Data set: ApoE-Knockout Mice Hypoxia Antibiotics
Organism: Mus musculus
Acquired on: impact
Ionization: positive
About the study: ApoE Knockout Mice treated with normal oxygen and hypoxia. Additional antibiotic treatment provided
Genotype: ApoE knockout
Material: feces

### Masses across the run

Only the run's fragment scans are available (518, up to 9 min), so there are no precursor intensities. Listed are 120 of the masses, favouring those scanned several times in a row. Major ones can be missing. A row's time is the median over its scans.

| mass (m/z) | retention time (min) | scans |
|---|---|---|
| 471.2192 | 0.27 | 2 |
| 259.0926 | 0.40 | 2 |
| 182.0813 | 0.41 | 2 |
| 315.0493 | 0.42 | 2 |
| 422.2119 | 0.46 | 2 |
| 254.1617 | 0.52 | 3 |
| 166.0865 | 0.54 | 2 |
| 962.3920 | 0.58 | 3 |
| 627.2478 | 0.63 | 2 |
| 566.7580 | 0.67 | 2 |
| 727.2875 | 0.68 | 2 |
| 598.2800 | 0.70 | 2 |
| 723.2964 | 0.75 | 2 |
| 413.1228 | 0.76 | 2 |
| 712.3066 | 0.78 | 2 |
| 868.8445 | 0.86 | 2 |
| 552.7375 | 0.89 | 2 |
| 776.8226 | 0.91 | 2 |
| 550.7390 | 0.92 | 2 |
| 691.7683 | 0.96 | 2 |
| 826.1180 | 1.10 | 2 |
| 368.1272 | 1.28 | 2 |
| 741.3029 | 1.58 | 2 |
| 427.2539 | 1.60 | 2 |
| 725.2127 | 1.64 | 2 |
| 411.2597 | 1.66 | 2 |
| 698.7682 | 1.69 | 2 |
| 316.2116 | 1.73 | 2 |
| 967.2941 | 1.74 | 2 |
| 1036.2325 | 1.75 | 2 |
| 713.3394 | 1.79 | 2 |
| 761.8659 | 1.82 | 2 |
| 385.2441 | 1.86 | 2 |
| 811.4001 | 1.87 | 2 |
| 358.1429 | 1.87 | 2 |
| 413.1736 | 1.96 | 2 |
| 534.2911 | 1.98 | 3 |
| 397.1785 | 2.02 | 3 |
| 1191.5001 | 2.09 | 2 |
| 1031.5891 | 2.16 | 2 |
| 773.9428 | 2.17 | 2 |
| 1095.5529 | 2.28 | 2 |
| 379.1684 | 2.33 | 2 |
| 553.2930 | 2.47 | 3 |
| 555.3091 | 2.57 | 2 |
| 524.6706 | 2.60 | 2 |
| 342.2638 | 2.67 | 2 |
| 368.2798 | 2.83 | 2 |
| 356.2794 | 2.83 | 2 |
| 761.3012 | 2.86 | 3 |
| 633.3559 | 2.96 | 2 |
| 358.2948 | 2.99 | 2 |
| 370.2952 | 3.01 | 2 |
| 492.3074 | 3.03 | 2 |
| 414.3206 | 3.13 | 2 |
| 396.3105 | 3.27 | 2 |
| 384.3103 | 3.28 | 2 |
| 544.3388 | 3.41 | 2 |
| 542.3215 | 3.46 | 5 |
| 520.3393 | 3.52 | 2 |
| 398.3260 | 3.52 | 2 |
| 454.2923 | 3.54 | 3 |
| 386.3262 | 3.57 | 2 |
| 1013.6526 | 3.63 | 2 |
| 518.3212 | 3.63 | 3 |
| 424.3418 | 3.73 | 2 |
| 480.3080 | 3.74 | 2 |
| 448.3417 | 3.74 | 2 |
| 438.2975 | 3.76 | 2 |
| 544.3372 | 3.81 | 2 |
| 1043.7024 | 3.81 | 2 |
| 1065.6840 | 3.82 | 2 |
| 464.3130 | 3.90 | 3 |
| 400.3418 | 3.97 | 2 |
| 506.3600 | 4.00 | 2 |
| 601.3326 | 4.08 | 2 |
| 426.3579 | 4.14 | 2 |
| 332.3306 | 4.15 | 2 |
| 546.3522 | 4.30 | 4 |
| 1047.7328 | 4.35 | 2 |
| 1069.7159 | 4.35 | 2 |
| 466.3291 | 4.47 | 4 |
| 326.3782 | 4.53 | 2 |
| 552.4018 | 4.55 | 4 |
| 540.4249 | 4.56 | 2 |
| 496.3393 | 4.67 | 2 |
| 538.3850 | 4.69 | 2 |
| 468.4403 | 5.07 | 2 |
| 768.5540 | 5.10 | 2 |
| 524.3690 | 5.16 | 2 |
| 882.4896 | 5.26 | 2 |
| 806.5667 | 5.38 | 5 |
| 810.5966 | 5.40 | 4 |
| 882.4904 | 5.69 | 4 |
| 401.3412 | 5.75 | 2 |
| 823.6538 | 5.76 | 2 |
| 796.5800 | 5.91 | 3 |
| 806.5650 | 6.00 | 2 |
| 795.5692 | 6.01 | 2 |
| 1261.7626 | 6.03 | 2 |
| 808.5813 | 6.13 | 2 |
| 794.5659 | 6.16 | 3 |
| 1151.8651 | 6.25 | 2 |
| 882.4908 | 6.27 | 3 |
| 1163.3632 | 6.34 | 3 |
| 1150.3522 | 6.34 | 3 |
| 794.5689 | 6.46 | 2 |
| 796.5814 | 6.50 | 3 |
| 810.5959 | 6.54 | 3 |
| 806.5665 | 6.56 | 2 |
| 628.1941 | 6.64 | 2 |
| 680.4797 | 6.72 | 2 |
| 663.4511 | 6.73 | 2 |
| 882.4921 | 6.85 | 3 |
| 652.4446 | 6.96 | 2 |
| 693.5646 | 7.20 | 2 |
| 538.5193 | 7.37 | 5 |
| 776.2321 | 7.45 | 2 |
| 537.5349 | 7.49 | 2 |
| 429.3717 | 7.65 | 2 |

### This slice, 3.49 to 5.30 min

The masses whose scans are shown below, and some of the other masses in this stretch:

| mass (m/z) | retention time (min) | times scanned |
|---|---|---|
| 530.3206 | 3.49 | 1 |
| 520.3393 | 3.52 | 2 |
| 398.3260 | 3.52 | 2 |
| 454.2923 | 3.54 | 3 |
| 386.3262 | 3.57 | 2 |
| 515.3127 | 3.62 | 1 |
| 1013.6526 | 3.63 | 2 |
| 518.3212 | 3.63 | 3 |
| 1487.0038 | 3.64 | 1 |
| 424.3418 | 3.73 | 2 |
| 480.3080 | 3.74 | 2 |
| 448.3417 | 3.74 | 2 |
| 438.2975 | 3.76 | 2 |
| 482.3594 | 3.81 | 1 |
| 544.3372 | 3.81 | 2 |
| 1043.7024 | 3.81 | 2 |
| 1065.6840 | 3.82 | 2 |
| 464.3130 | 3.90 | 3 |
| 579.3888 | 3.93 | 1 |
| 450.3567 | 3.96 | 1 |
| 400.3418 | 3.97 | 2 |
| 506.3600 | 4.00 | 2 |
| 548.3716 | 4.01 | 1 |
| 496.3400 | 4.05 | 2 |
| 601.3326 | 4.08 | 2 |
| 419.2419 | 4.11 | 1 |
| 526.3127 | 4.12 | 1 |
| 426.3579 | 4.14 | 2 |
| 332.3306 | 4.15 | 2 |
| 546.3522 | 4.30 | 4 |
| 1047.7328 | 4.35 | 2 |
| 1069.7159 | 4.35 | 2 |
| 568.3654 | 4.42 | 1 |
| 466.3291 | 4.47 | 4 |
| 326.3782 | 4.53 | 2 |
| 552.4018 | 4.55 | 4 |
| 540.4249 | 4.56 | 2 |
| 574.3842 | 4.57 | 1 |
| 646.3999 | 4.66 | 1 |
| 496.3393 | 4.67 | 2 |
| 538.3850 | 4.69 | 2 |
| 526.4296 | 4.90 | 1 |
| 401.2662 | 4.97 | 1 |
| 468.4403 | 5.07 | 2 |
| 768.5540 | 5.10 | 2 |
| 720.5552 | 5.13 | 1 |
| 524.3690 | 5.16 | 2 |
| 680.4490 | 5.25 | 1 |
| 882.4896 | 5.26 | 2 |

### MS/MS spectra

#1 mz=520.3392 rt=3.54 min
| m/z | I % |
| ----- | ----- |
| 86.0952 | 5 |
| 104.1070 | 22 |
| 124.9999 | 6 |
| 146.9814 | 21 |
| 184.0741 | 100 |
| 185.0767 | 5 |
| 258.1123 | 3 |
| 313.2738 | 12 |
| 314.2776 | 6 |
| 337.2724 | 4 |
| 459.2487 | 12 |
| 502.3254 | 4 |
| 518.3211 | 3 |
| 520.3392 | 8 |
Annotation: Tentatively the lipid LPC 18:2 (C26H50NO7P, [M+H]+).
Peak formulas, by exact mass: 520.3392 C26H51NO7P+ precursor; 313.2738 C19H37O3+; 124.9999 C2H6O4P+; 104.1070 C5H14NO+; 86.0952 C5H12N+

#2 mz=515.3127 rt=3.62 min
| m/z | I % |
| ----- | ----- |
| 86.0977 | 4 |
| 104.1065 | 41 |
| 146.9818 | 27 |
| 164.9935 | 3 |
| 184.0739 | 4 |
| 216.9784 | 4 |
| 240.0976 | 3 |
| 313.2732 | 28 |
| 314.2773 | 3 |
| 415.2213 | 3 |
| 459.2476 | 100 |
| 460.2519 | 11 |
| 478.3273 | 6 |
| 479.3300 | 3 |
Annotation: Losses from the precursor: C4H8 to 459.2476. Fragments with one fitting formula: 104.1065 C5H14NO+. Possible markers: 104.1065 (choline).

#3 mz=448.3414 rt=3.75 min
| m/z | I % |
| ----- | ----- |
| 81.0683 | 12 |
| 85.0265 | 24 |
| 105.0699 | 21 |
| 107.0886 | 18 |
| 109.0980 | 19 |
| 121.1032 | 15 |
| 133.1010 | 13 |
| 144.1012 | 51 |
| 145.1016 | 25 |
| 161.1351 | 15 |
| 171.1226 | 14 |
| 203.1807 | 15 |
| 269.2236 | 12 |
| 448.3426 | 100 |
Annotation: Ion formula probably C27H46NO4+.

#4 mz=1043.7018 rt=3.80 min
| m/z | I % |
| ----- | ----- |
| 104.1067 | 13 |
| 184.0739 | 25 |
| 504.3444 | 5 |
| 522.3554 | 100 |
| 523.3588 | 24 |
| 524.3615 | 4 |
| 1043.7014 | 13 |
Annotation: Composition C52H105N2O14P2+; not identified further. Some main peaks are unassigned, so the spectrum may be mixed.

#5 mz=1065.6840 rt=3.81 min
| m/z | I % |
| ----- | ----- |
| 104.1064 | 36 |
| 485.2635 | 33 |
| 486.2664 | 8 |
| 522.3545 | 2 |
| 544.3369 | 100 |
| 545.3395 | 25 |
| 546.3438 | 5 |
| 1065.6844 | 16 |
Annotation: Composition C52H104N2NaO14P2+; not identified further. Some main peaks are unassigned, so the spectrum may be mixed.

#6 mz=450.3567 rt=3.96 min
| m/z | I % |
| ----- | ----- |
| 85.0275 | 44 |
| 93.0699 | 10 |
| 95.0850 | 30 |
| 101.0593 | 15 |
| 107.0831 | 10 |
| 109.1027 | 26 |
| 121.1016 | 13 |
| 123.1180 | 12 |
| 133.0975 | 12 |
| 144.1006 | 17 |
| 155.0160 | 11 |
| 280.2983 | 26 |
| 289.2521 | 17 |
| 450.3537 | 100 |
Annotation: Ion formula probably C27H48NO4+.

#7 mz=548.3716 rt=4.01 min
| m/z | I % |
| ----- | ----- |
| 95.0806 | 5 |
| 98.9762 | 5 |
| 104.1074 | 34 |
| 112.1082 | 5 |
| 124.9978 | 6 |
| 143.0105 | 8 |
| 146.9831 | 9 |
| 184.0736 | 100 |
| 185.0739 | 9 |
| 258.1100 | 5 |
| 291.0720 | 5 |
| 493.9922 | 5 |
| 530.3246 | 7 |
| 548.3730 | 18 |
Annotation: Tentatively the lipid LPC 20:2 (C28H54NO7P, [M+H]+).
Peak formulas, by exact mass: 548.3730 C28H55NO7P+ precursor; 258.1100 C8H21NO6P+; 184.0736 C5H15NO4P+; 146.9831 C4H4O4P+; 143.0105 C2H8O5P+; 104.1074 C5H14NO+

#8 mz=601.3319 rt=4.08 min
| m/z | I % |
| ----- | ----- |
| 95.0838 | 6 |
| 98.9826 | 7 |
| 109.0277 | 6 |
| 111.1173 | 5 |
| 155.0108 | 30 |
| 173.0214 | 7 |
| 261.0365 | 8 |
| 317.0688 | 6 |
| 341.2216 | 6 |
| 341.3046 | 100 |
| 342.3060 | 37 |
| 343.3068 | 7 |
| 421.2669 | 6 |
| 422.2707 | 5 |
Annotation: Likely the lipid LPI 18:0 (C27H53O12P, [M+H]+).
Peak formulas, by exact mass: 341.3046 C21H41O3+; 261.0365 C6H14O9P+; 173.0214 C3H10O6P+; 155.0108 C3H8O5P+; 111.1173 C8H15+; 109.0277 C6H5O2+

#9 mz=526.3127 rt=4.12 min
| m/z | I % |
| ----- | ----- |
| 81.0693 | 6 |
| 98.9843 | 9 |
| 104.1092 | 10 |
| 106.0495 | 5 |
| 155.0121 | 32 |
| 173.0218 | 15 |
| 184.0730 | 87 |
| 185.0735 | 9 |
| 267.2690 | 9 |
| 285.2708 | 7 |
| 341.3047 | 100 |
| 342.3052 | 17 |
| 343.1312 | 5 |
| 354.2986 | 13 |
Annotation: Tentatively the lipid LPS 18:0 (C24H48NO9P, [M+H]+).
Peak formulas, by exact mass: 354.2986 C21H40NO3+; 341.3047 C21H41O3+; 267.2690 C18H35O+; 184.0730 C5H15NO4P+; 106.0495 C3H8NO3+; 98.9843 H4O4P+; 81.0693 C6H9+

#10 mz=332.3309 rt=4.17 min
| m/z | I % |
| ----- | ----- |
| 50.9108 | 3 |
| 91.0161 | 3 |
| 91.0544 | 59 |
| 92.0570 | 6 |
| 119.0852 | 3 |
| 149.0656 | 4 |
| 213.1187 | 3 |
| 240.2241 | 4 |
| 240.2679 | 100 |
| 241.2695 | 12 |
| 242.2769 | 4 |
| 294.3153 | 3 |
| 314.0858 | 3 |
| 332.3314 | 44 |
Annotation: Composition C23H42N+; not identified further. This scan alone may not settle the call.
Peak formulas, by exact mass: 332.3314 C23H42N+ precursor; 240.2679 C16H34N+; 91.0544 C7H7+

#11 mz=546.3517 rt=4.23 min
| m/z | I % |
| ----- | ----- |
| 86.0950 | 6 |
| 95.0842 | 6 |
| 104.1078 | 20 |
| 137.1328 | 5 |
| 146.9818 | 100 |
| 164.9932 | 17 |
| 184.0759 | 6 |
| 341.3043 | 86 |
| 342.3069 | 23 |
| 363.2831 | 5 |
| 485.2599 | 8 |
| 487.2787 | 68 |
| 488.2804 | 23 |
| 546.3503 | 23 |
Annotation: Likely the lipid LPC 18:0 (C26H54NO7P, [M+Na]+).
Peak formulas, by exact mass: 546.3503 C26H54NNaO7P+ precursor; 487.2787 C23H45NaO7P+; 341.3043 C21H41O3+; 184.0759 C12H10NO+; 146.9818 C2H5NaO4P+; 137.1328 C10H17+; 104.1078 C5H14NO+

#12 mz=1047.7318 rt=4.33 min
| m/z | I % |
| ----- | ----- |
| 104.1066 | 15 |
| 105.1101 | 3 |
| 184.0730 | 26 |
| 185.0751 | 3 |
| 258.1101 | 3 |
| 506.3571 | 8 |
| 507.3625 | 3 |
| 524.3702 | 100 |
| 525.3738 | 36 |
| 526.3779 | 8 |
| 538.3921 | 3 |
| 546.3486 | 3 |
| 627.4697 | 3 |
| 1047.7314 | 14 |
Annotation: Appears at about the same time as scan 11, and the two masses fit one molecule, C26H54NO7P, as [M+Na]+ there and [2M+H]+ here. So this ion is probably C52H109N2O14P2+.

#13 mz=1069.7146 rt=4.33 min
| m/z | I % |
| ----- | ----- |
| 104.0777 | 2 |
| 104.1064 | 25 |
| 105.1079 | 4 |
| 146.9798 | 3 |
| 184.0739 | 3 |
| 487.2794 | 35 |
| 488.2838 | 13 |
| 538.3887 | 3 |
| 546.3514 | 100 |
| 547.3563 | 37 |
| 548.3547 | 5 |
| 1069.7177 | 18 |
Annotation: Elutes with scan 11, and the two masses fit one molecule, C26H54NO7P, as [M+Na]+ there and [2M+Na]+ here. That would make the ion C52H108N2NaO14P2+.

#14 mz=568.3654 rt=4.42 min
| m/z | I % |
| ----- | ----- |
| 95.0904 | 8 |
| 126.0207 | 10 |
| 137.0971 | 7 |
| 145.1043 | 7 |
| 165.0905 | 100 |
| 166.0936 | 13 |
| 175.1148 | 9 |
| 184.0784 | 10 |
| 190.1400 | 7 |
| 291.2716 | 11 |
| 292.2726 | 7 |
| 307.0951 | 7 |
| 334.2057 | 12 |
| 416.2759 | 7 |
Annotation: Ion formula probably C31H54NO6S+.
Peak formulas, by exact mass: 416.2759 C25H38NO4+; 334.2057 C16H32NO4S+; 184.0784 C9H14NOS+; 175.1148 C9H19OS+; 165.0905 C10H13O2+; 145.1043 C8H17S+; 137.0971 C9H13O+; 126.0207 C2H8NO3S+

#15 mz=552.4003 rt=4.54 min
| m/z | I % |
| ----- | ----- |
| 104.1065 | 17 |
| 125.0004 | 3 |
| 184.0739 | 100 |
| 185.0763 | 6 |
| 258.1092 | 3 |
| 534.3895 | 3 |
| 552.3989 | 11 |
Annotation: Fragments are those of a lysophosphatidylcholine. Mass fits LPC 20:0, C28H58NO7P, as [M+H]+.
Peak formulas, by exact mass: 552.3989 C28H59NO7P+ precursor; 184.0739 C5H15NO4P+; 104.1065 C5H14NO+

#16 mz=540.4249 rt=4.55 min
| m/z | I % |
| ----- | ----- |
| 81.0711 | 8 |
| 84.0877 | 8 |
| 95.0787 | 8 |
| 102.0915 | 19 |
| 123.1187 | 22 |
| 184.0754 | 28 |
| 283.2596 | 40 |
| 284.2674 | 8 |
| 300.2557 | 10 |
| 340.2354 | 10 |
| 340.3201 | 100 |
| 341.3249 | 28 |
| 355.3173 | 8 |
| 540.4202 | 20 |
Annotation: Ion formula probably C31H58NO6+. This scan alone may not settle the call.
Peak formulas, by exact mass: 540.4202 C31H58NO6+ precursor; 340.3201 C21H42NO2+; 184.0754 C12H10NO+; 102.0915 C5H12NO+

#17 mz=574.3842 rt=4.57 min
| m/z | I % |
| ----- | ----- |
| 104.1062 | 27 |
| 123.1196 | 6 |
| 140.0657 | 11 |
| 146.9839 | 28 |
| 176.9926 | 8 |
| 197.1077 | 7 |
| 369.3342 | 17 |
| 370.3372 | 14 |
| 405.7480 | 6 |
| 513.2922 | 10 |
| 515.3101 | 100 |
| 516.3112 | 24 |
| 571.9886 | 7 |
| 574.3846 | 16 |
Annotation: Elutes with scan 15, and the two masses fit one molecule, C28H58NO7P, as [M+H]+ there and [M+Na]+ here. So this ion is probably C28H58NNaO7P+.
Peak formulas, by exact mass: 574.3846 C28H58NNaO7P+ precursor; 515.3101 C25H49NaO7P+; 369.3342 C23H45O3+; 176.9926 C3H7NaO5P+; 146.9839 C4H4O4P+; 104.1062 C5H14NO+

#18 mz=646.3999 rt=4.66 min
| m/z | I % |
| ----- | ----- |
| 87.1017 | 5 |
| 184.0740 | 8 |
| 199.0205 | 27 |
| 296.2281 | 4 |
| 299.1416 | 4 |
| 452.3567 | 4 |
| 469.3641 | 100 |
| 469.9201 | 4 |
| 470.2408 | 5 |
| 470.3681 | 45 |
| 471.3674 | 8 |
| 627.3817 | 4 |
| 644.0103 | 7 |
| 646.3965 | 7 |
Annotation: Unassigned.

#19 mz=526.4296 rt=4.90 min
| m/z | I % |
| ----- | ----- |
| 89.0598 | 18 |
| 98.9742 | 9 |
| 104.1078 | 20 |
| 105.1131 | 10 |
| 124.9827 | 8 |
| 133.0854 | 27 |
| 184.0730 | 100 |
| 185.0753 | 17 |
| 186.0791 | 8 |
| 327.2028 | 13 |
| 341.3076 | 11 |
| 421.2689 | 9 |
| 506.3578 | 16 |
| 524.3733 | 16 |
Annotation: Fragments with one fitting formula: 104.1078 C5H14NO+, 89.0598 C4H9O2+. Possible markers: 104.1078 (choline), 89.0598 (polyethylene glycol unit).

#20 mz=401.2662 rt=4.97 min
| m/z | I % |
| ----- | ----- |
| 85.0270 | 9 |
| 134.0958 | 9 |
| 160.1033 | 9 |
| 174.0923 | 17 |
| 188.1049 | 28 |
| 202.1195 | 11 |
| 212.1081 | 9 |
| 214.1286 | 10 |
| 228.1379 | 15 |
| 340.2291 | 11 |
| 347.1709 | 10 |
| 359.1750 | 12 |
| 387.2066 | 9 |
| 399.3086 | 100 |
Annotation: Composition C23H38NaO4+; not identified further. Another ion of the same compound would help confirm this. Some main peaks are unassigned, so the spectrum may be mixed.

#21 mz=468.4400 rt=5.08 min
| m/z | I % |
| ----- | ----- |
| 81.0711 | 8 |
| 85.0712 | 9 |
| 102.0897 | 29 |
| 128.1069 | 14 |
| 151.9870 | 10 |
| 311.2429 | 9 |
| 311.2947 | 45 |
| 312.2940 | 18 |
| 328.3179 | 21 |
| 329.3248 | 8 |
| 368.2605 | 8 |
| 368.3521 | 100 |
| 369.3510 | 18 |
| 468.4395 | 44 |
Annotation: [M+H]+ of C29H57NO3; a weak lead is CCCCCCCCCCCCCCCCCC(=O)OCCN1C(C)(C)CC(O)CC1(C)C or something close to it. This scan alone may not settle the call.
Peak formulas, by exact mass: 468.4395 C29H58NO3+ precursor; 369.3510 C27H45+; 368.3521 C23H46NO2+; 311.2947 C20H39O2+; 128.1069 C7H14NO+

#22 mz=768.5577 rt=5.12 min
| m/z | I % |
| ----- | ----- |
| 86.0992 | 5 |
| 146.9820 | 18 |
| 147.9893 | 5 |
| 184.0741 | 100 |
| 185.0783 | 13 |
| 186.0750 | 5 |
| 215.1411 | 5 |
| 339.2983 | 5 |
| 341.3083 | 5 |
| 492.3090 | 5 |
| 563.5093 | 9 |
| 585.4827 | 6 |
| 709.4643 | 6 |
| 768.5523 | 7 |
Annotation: C43H79NO8P+; most likely C43H78NO8P as [M+H]+. No structure assigned.
Peak formulas, by exact mass: 768.5523 C43H79NO8P+ precursor; 492.3090 C24H47NO7P+; 186.0750 C8H12NO4+

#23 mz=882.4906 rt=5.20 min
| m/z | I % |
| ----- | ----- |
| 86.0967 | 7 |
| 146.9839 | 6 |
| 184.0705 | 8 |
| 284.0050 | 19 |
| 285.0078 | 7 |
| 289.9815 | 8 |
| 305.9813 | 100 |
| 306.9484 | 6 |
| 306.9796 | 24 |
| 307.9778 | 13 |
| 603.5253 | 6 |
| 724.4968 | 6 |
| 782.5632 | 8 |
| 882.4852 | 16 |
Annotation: Fragments with one fitting formula: 86.0967 C5H12N+.

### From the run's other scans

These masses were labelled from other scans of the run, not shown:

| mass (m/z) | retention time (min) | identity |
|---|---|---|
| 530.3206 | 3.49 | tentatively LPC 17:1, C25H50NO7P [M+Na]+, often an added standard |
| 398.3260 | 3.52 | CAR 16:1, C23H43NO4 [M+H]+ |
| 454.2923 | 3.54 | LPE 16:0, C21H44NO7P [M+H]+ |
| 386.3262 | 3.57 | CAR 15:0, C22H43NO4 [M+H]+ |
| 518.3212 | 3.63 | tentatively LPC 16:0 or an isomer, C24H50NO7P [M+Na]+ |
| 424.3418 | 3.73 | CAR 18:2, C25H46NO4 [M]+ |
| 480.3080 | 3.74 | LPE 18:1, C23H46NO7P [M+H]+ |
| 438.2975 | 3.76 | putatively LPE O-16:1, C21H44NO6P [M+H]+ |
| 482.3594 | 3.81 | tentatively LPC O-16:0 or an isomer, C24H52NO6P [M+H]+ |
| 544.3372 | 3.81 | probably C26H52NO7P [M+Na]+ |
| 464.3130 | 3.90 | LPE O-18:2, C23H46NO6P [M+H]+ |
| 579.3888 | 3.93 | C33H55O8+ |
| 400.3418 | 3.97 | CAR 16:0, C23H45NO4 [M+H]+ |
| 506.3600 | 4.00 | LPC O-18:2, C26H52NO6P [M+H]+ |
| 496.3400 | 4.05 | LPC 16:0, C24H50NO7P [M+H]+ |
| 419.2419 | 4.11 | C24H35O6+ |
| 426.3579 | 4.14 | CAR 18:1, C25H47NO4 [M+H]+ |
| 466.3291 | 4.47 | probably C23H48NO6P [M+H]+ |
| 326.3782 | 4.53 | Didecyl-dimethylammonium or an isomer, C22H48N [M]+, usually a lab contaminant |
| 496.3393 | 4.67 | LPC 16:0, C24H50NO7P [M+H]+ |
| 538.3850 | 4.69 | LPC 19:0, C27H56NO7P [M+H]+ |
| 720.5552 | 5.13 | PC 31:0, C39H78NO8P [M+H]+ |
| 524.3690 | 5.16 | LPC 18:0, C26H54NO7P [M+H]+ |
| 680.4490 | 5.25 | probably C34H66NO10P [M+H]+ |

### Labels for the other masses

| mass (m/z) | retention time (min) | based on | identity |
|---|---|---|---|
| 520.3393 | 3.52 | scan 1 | tentatively LPC 18:2, C26H50NO7P [M+H]+ |
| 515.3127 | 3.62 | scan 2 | unknown |
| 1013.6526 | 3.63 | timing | probably [2M+Na]+ of the molecule that gives 518.3212 (tentatively LPC 16:0 or an isomer) |
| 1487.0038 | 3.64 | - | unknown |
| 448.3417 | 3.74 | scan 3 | tentatively C27H46NO4+ |
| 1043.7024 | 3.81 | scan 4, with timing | probably [2M+H]+ of the molecule that gives 544.3372 (C26H52NO7P) |
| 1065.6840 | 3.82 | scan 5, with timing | probably [2M+Na]+ of the molecule that gives 544.3372 (C26H52NO7P) |
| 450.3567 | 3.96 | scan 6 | tentatively C27H48NO4+ |
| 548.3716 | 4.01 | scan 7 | tentatively LPC 20:2, C28H54NO7P [M+H]+ |
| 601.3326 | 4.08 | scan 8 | likely LPI 18:0, C27H53O12P [M+H]+ |
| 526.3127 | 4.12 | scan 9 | tentatively LPS 18:0, C24H48NO9P [M+H]+ |
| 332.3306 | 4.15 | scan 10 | probably C23H42N+ |
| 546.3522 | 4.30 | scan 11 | likely LPC 18:0, C26H54NO7P [M+Na]+ |
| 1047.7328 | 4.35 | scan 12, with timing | probably [2M+H]+ of the molecule that gives 546.3522 (likely LPC 18:0) |
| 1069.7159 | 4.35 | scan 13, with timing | probably [2M+Na]+ of the molecule that gives 546.3522 (likely LPC 18:0) |
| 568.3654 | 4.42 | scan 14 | tentatively C31H54NO6S+ |
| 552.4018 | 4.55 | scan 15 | LPC 20:0, C28H58NO7P [M+H]+ |
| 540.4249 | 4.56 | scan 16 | tentatively C31H58NO6+ |
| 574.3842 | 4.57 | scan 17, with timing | probably [M+Na]+ of the molecule that gives 552.4018 (LPC 20:0) |
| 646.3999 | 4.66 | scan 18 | unknown |
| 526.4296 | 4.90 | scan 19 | unknown |
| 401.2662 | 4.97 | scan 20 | probably C23H38NaO4+ (the spectrum may be mixed) |
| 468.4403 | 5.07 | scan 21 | tentatively CCCCCCCCCCCCCCCCCC(=O)OCCN1C(C)(C)CC(O)CC1(C)C or an isomer, C29H57NO3 [M+H]+, usually a lab contaminant |
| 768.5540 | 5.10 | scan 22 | probably C43H78NO8P [M+H]+ |
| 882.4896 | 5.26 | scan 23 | unknown |

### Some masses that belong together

- At 3.63 min, 2 masses probably come from one molecule, tentatively LPC 16:0 or an isomer (C24H50NO7P): 518.3212 [M+Na]+ and 1013.6526 [2M+Na]+.
- At 3.81 min, 3 masses probably come from one molecule, C26H52NO7P: 544.3372 [M+Na]+, 1043.7024 [2M+H]+ and 1065.6840 [2M+Na]+.
- At 4.30 min, 3 masses probably come from one molecule, likely LPC 18:0 (C26H54NO7P): 546.3522 [M+Na]+, 1047.7328 [2M+H]+ and 1069.7159 [2M+Na]+.
- At 4.55 min, 2 masses probably come from one molecule, LPC 20:0 (C28H58NO7P): 552.4018 [M+H]+ and 574.3842 [M+Na]+.